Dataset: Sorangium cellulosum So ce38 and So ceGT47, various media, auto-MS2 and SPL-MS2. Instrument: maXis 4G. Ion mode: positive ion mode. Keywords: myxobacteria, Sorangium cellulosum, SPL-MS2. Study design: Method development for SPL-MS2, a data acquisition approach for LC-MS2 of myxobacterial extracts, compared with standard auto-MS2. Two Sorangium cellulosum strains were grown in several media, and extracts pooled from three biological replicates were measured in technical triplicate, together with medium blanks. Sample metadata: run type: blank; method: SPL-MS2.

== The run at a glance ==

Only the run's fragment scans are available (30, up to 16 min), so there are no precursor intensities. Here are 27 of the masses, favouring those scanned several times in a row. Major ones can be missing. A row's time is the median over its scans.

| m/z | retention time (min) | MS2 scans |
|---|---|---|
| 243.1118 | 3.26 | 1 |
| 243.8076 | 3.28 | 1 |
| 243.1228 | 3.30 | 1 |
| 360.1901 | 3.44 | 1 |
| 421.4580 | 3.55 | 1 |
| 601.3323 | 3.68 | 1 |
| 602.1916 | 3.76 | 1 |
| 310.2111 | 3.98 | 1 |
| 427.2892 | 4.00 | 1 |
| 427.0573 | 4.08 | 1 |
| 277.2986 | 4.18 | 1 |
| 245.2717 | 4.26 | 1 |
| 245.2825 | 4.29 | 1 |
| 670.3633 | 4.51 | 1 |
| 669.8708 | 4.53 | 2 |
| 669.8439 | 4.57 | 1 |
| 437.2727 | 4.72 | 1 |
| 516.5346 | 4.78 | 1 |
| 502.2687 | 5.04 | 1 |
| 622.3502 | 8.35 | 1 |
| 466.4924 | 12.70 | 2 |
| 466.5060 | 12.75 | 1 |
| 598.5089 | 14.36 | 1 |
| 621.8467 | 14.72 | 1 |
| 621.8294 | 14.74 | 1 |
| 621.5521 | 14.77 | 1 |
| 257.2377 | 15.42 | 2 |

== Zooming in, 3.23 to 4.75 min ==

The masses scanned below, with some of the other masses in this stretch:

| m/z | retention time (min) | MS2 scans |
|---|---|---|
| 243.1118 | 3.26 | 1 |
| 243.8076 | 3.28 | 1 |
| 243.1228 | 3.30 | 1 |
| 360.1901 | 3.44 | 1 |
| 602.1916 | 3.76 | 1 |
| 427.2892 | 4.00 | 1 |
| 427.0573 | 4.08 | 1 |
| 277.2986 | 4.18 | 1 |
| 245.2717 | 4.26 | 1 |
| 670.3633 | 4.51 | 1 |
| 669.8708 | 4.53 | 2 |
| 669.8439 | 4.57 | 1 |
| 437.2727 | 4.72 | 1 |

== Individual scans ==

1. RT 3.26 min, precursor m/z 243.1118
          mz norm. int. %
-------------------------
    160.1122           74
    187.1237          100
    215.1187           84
C14H15N2O2+; most likely C14H14N2O2 as [M+H]+. No structure assigned.
Assigned peaks: 160.1122 = C11H14N+; 187.1237 = C12H15N2+; 215.1187 = C13H15N2O+

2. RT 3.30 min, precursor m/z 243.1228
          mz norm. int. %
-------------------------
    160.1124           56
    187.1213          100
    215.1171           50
C13H15N4O+; most likely C13H14N4O as [M+H]+. No structure assigned.

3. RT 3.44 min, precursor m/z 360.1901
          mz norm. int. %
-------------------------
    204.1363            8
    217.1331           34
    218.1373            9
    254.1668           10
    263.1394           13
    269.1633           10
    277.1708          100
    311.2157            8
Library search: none. Formula candidates: C19H26N3O4+ 0.59. Top candidate: [M+H]+ of C19H25N3O4. If C19H26N3O4+: fragment formulas: 269.1633 C17H21N2O+, 263.1394 C14H19N2O3+, 217.1331 C13H17N2O+.

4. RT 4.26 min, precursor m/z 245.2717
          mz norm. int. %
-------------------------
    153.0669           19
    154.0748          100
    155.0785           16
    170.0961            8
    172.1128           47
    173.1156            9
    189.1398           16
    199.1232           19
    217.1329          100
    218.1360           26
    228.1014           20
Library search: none. No confident formula.

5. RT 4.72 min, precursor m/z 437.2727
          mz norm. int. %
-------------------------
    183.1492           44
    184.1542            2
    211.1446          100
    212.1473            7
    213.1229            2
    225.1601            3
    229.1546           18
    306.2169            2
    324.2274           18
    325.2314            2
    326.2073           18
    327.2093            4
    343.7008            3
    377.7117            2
Tentative composition C22H37N4O5+.
Assigned peaks: 183.1492 = C10H19N2O+; 211.1446 = C11H19N2O2+; 229.1546 = C11H21N2O3+; 324.2274 = C17H30N3O3+; 326.2073 = C16H28N3O4+

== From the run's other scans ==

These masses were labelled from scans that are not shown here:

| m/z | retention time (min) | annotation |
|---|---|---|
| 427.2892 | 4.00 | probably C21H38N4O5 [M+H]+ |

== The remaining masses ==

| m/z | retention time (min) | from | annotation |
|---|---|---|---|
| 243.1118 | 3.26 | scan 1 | probably C14H14N2O2 [M+H]+ |
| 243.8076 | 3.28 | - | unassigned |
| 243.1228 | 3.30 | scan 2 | probably C13H14N4O [M+H]+ |
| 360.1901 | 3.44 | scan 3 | unassigned |
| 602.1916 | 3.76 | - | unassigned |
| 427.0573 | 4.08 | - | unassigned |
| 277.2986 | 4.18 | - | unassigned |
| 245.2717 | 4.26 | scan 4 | unassigned |
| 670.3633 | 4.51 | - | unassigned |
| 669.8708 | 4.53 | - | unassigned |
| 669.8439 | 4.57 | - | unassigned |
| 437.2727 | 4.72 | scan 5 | tentatively C22H37N4O5+ |